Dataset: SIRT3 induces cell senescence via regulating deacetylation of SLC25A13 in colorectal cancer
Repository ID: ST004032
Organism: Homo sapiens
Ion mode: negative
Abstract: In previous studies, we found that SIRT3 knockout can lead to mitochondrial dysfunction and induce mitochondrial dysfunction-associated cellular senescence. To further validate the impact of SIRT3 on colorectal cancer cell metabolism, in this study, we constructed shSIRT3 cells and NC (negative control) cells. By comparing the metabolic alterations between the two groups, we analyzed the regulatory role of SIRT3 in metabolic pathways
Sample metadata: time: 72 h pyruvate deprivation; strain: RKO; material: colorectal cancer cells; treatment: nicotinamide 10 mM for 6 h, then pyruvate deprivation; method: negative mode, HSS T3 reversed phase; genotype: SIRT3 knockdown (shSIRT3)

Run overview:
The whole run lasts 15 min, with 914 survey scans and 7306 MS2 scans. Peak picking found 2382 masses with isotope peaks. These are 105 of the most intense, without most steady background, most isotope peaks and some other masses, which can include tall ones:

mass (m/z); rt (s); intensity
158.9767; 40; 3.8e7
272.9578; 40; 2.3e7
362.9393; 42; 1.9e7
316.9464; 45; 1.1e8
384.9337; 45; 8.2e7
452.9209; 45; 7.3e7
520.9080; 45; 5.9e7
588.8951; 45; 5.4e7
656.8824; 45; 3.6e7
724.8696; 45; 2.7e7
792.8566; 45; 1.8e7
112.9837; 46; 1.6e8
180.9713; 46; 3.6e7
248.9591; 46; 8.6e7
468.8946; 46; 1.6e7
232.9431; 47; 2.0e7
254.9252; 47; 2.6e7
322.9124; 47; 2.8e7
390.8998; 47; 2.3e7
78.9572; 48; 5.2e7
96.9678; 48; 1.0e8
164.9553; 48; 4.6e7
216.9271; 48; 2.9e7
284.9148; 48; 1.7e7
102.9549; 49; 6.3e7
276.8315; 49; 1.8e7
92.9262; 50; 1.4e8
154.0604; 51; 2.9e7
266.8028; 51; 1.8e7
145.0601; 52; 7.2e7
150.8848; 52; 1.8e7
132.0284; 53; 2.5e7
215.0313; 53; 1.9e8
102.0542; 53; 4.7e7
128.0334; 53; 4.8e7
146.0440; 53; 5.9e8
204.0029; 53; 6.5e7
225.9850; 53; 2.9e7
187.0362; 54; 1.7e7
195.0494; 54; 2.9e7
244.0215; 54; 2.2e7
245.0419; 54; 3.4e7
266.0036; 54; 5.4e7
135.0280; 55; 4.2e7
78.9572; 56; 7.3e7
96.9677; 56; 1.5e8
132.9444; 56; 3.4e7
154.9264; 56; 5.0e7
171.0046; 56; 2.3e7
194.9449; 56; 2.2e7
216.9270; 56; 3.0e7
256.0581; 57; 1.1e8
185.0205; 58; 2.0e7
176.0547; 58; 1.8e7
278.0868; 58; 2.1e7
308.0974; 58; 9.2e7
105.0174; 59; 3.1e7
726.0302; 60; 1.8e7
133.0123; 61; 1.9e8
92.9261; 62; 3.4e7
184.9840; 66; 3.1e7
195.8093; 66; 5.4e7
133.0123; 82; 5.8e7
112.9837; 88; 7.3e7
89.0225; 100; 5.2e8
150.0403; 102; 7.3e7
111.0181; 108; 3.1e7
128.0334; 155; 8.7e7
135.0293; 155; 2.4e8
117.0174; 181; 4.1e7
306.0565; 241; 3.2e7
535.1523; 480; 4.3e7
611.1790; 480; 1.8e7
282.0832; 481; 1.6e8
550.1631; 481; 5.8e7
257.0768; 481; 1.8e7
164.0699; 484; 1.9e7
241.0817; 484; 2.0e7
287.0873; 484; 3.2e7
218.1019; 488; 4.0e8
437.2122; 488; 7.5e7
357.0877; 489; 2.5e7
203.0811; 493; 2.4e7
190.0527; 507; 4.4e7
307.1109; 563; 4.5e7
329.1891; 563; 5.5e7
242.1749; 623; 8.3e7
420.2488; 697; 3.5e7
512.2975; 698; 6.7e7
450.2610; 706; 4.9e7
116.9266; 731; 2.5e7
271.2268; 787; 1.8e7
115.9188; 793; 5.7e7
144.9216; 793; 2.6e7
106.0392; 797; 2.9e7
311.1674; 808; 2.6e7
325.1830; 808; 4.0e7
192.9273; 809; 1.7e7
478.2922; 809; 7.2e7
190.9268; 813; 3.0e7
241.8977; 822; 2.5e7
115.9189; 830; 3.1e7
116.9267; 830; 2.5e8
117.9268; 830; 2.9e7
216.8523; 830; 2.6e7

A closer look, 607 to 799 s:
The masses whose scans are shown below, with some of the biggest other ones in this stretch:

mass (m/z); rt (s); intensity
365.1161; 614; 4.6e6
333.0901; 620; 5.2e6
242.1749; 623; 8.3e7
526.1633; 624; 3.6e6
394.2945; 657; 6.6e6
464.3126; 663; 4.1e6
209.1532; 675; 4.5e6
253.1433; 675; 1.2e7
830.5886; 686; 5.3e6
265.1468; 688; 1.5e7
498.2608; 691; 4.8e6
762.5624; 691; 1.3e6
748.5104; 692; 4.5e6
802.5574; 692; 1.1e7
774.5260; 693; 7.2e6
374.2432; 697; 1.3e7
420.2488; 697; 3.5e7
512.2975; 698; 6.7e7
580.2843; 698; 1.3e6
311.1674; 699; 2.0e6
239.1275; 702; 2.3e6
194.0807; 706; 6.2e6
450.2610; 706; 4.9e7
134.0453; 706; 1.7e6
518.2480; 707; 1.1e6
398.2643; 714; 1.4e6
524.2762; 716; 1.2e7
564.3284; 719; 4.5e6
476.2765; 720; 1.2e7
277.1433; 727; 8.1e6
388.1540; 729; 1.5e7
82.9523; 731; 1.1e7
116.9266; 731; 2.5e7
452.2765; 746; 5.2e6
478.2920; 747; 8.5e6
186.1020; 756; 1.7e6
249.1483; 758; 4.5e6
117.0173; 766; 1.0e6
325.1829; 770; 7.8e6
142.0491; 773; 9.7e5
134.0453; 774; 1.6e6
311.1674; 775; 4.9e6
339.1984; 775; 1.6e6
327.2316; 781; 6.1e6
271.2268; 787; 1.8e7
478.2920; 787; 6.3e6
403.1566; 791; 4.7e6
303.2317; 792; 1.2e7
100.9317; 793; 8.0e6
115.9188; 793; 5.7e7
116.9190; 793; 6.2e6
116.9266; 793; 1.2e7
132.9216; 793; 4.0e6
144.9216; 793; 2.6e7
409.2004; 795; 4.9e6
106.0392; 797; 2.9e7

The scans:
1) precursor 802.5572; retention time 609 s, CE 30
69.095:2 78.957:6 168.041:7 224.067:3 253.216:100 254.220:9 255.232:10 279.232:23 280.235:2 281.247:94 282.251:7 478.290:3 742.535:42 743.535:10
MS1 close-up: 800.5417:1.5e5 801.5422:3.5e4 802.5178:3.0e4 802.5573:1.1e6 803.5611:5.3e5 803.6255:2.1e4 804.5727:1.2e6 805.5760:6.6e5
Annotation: Fragments are those of a phosphatidylcholine. Mass fits PC 16:1_18:1, C42H80NO8P, as [M+HCOO]-.
Annotated peaks:
  742.535 C41H77NO8P-
  281.247 C18H33O2-
  279.232 C18H31O2-
  255.232 C16H31O2-
  253.216 C16H29O2-
  168.041 C4H11NO4P-

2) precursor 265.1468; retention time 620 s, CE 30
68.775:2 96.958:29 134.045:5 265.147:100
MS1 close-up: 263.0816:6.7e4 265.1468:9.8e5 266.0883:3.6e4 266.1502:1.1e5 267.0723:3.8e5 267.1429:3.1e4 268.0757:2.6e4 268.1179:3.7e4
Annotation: [M-H]- of C12H26O4S; probably Dodecyl sulfate, CCCCCCCCCCCCOS(=O)(=O)O or a near isomer.

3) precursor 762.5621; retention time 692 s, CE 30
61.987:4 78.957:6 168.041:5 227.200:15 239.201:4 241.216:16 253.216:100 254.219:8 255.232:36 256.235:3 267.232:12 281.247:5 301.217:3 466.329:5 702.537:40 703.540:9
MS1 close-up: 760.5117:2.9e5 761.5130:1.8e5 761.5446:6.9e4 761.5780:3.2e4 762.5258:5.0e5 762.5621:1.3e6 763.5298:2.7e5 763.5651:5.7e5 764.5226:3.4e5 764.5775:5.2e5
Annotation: A weak lead: PC O-32:1, C40H80NO7P, [M+HCOO]-. Confidence 0.65.
Annotated peaks:
  281.247 C18H33O2-
  267.232 C17H31O2-
  255.232 C16H31O2-
  253.216 C16H29O2-
  241.216 C15H29O2-
  227.200 C14H27O2-
  168.041 C4H11NO4P-

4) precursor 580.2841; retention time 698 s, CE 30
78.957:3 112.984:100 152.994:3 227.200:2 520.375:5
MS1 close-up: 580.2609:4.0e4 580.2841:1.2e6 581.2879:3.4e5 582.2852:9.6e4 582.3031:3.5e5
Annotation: Best ion formula, uncertain: C24H48NNaO11P-. This ion alone may not settle the call. Some main peaks are unassigned, so the spectrum may be mixed.

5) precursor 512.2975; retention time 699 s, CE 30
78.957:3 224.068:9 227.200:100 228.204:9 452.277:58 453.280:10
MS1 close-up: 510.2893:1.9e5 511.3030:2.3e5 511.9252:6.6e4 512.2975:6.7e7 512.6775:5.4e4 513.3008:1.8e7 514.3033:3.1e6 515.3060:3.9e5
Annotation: lysophosphatidylcholine; LPC 14:0; C22H46NO7P; [M+HCOO]-. Branching and the place of the chain on the backbone are not determined.
Annotated peaks:
  452.277 C21H43NO7P-
  227.200 C14H27O2-
  224.068 C7H15NO5P-

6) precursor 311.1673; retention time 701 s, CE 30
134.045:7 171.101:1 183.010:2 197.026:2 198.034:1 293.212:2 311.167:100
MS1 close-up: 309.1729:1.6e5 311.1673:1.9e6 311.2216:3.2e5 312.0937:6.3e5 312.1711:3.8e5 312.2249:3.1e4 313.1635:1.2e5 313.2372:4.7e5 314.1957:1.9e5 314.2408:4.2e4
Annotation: The ion is C17H27O3S-.

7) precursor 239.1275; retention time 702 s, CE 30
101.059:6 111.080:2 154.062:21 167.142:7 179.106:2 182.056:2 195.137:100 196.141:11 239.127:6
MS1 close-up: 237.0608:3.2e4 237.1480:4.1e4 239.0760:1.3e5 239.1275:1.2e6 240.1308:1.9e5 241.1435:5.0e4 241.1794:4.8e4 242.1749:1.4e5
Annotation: Neutral losses: CO2 to 195.137. Ranked ion formulas (unconfirmed): C13H19O4- 0.70. If right, neutral C13H20O4, [M-H]-. Assuming C13H19O4-: fragment formulas: 195.137 C12H19O2-, 167.142 C11H19O-. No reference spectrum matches.

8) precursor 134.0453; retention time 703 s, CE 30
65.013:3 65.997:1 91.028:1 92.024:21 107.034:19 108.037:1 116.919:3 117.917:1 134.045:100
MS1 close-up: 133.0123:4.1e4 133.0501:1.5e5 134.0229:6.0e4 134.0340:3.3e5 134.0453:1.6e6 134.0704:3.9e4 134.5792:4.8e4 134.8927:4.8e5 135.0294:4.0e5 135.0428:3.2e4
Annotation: Neutral losses: HCN to 107.034. Formula: undetermined. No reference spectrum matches.

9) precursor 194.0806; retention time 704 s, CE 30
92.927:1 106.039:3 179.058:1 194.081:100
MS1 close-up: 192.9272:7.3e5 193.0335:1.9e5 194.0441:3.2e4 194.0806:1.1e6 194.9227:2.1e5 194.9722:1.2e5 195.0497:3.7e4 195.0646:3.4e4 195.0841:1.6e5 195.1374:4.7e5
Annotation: Likely formula C10H13NO3 ([M-H]-, ion C10H12NO3-).

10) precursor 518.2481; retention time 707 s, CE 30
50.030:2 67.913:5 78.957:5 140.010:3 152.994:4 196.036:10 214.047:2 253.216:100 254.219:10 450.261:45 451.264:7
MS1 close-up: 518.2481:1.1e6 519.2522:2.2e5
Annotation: A weak lead: LPE 16:1, C21H42NO7P, [M-H+HCOONa]-. This ion alone may not settle the call. Confidence 0.53.
Annotated peaks:
  450.261 C21H41NO7P-
  253.216 C16H29O2-

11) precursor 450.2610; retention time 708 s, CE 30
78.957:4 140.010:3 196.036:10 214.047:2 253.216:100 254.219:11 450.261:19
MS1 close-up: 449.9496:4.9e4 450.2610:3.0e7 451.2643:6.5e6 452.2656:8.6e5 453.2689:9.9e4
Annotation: Comes out with scan 10, and together they fit one molecule, C21H42NO7P, as [M-H+HCOONa]- there and [M-H]- here. Fragments are those of a lysophosphatidylethanolamine. Mass fits LPE 16:1, C21H42NO7P, as [M-H]-.
Annotated peaks:
  450.261 C21H41NO7P- (precursor)
  253.216 C16H29O2-
  196.036 C5H11NO5P-

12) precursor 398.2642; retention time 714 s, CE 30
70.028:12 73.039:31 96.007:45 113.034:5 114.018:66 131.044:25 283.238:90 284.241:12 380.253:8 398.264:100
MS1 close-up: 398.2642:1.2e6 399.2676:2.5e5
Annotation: The ion is C20H36N3O5-. This scan alone may not settle the call.

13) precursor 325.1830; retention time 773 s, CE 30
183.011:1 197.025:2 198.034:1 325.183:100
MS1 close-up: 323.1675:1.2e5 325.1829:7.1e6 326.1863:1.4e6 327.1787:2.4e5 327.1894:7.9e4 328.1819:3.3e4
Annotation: Likely formula C18H30O3S ([M-H]-, ion C18H29O3S-). Confidence 0.99. Class: Benzene and substituted derivatives.
Chance of each structure for C18H30O3S [M-H]-:
  0.28 4-dodecan-3-ylbenzenesulfonic acid, CCCCCCCCCC(CC)c1ccc(S(=O)(=O)O)cc1
  0.72 none of these
Annotated peaks:
  325.183 C18H29O3S- (precursor)
  198.034 C9H10O3S-•
  183.011 C8H7O3S-

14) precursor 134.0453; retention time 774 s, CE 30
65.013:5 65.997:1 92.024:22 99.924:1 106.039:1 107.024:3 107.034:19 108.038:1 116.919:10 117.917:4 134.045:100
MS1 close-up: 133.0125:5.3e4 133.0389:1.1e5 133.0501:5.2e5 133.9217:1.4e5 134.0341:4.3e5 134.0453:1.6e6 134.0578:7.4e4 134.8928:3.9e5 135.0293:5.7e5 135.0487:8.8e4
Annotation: Neutral losses: HCN to 107.034. Formula: undetermined. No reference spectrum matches.

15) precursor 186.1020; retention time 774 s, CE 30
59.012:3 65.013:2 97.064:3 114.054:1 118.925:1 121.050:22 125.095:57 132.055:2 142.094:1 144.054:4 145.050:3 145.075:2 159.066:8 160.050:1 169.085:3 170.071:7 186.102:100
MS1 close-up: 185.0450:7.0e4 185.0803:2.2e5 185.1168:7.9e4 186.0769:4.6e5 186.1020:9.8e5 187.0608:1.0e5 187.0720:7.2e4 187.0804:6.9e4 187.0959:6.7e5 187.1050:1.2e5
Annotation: Formula: undetermined. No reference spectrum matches.

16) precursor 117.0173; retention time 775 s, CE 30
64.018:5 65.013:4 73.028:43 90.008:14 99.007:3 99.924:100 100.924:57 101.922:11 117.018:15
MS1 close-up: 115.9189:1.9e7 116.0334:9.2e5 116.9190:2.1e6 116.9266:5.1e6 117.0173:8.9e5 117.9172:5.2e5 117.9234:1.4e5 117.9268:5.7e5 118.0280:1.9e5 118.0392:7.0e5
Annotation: Likely inorganic or metal-containing ion. Confidence 0.80. The spectrum may be mixed.

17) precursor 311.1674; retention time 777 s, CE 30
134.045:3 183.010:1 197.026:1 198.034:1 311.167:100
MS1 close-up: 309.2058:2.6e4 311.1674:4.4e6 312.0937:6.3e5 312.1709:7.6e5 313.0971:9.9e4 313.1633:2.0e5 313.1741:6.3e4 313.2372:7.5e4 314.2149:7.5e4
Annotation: The ion is C17H27O3S-. Confidence 0.97. Class: Benzene and substituted derivatives.
Annotated peaks:
  311.167 C17H27O3S- (precursor)
  198.034 C9H10O3S-•
  197.026 C9H9O3S-
  183.010 C8H7O3S-

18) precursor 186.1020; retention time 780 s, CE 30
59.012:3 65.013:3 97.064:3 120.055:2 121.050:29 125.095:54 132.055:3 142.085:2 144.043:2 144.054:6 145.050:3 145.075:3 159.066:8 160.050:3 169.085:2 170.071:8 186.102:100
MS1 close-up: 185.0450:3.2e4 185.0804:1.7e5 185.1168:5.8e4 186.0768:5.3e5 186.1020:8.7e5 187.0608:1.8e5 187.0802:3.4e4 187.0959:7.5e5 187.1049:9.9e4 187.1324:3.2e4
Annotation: Neutral losses: C3H6 to 144.054. Formula: undetermined. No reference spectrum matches.

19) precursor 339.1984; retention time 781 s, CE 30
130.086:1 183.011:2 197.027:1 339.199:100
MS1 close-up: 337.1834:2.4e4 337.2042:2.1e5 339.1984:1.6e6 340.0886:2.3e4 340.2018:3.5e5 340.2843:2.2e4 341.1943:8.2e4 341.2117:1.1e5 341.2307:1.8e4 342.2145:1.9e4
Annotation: Best ion formula, uncertain: C19H31O3S-. Confidence 0.50.
Chance of each structure for C19H32O3S [M-H]-:
  0.07 4-tridecan-6-ylbenzenesulfonic acid, CCCCCCCC(CCCCC)c1ccc(S(=O)(=O)O)cc1
  0.03 4-tridecylbenzenesulfonic acid, CCCCCCCCCCCCCc1ccc(S(=O)(=O)O)cc1
  0.90 none of these
Annotated peaks:
  339.199 C19H31O3S- (precursor)
  197.027 C9H9O3S-
  183.011 C8H7O3S-

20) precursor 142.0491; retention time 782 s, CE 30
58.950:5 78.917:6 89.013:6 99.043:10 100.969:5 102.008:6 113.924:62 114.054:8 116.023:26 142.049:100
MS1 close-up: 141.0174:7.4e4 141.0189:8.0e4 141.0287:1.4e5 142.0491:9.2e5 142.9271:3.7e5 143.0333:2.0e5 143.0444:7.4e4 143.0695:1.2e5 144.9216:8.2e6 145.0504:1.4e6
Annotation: Neutral losses: CO to 114.054, HNCO to 99.043. Formula: undetermined. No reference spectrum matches.

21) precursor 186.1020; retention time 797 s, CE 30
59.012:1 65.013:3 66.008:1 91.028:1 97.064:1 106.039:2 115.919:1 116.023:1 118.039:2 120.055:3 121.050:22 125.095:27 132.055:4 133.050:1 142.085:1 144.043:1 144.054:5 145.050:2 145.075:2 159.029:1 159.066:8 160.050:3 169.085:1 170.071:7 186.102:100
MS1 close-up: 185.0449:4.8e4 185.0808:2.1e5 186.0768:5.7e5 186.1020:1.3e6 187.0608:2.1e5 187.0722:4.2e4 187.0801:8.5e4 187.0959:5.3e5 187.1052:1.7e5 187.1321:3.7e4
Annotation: Neutral losses: C3H6 to 144.054. Formula: undetermined. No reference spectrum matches.

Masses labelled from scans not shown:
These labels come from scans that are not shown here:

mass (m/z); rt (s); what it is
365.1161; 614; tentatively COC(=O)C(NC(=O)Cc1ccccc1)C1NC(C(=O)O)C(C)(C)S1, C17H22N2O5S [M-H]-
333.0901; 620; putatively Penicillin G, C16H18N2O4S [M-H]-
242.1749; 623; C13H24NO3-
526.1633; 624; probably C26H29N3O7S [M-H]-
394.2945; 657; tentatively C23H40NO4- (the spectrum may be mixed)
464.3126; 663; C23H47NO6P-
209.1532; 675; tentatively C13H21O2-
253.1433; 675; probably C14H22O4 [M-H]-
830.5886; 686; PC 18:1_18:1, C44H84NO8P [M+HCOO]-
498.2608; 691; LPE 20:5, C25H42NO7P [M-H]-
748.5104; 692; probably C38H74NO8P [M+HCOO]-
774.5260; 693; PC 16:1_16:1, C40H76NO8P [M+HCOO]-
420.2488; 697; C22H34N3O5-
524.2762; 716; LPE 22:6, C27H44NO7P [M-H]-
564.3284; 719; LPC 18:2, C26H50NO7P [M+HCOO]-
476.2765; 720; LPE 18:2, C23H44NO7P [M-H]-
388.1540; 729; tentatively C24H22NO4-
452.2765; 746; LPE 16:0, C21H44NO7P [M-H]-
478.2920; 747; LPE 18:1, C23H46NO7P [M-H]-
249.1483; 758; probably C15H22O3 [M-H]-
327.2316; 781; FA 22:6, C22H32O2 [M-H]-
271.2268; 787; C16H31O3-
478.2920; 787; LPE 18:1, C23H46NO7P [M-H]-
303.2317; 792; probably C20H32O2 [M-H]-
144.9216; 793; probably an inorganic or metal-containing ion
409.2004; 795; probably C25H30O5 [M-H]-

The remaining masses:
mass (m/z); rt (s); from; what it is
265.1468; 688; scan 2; likely Dodecyl sulfate or an isomer, C12H26O4S [M-H]-, usually a lab contaminant
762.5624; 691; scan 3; tentatively PC O-32:1, C40H80NO7P [M+HCOO]-
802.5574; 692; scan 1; PC 16:1_18:1, C42H80NO8P [M+HCOO]-
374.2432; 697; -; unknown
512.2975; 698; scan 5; LPC 14:0, C22H46NO7P [M+HCOO]-
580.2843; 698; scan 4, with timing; probably [M+HCOO+HCOONa]- of the molecule that gives 512.2975 (LPC 14:0)
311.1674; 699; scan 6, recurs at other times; probably C17H27O3S- (perhaps background, or a peak's tail)
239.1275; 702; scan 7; unknown
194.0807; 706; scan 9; probably C10H13NO3 [M-H]-
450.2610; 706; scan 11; LPE 16:1, C21H42NO7P [M-H]-
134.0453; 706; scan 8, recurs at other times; unknown (perhaps background, or a peak's tail)
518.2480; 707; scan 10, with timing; probably [M-H+HCOONa]- of the molecule that gives 450.2610 (LPE 16:1)
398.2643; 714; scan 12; probably C20H36N3O5-
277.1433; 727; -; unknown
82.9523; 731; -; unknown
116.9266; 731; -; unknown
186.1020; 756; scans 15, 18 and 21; unknown
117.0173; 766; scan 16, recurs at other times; probably an inorganic or metal-containing ion (perhaps background, or a peak's tail)
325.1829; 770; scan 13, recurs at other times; probably C18H30O3S [M-H]- (perhaps background, or a peak's tail)
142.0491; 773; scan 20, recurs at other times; unknown (perhaps background, or a peak's tail)
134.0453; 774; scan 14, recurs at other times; unknown (perhaps background, or a peak's tail)
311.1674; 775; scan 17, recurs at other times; C17H27O3S- (perhaps background, or a peak's tail)
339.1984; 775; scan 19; tentatively C19H31O3S-
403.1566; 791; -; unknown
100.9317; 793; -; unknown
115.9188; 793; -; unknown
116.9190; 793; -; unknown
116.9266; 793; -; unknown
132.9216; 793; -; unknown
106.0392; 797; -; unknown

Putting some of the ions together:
- At 698 s, 2 masses probably come from one molecule, LPC 14:0 (C22H46NO7P): 512.2975 [M+HCOO]- and 580.2843 [M+HCOO+HCOONa]-.
- At 706 s, 2 masses probably come from one molecule, LPE 16:1 (C21H42NO7P): 450.2610 [M-H]- and 518.2480 [M-H+HCOONa]-.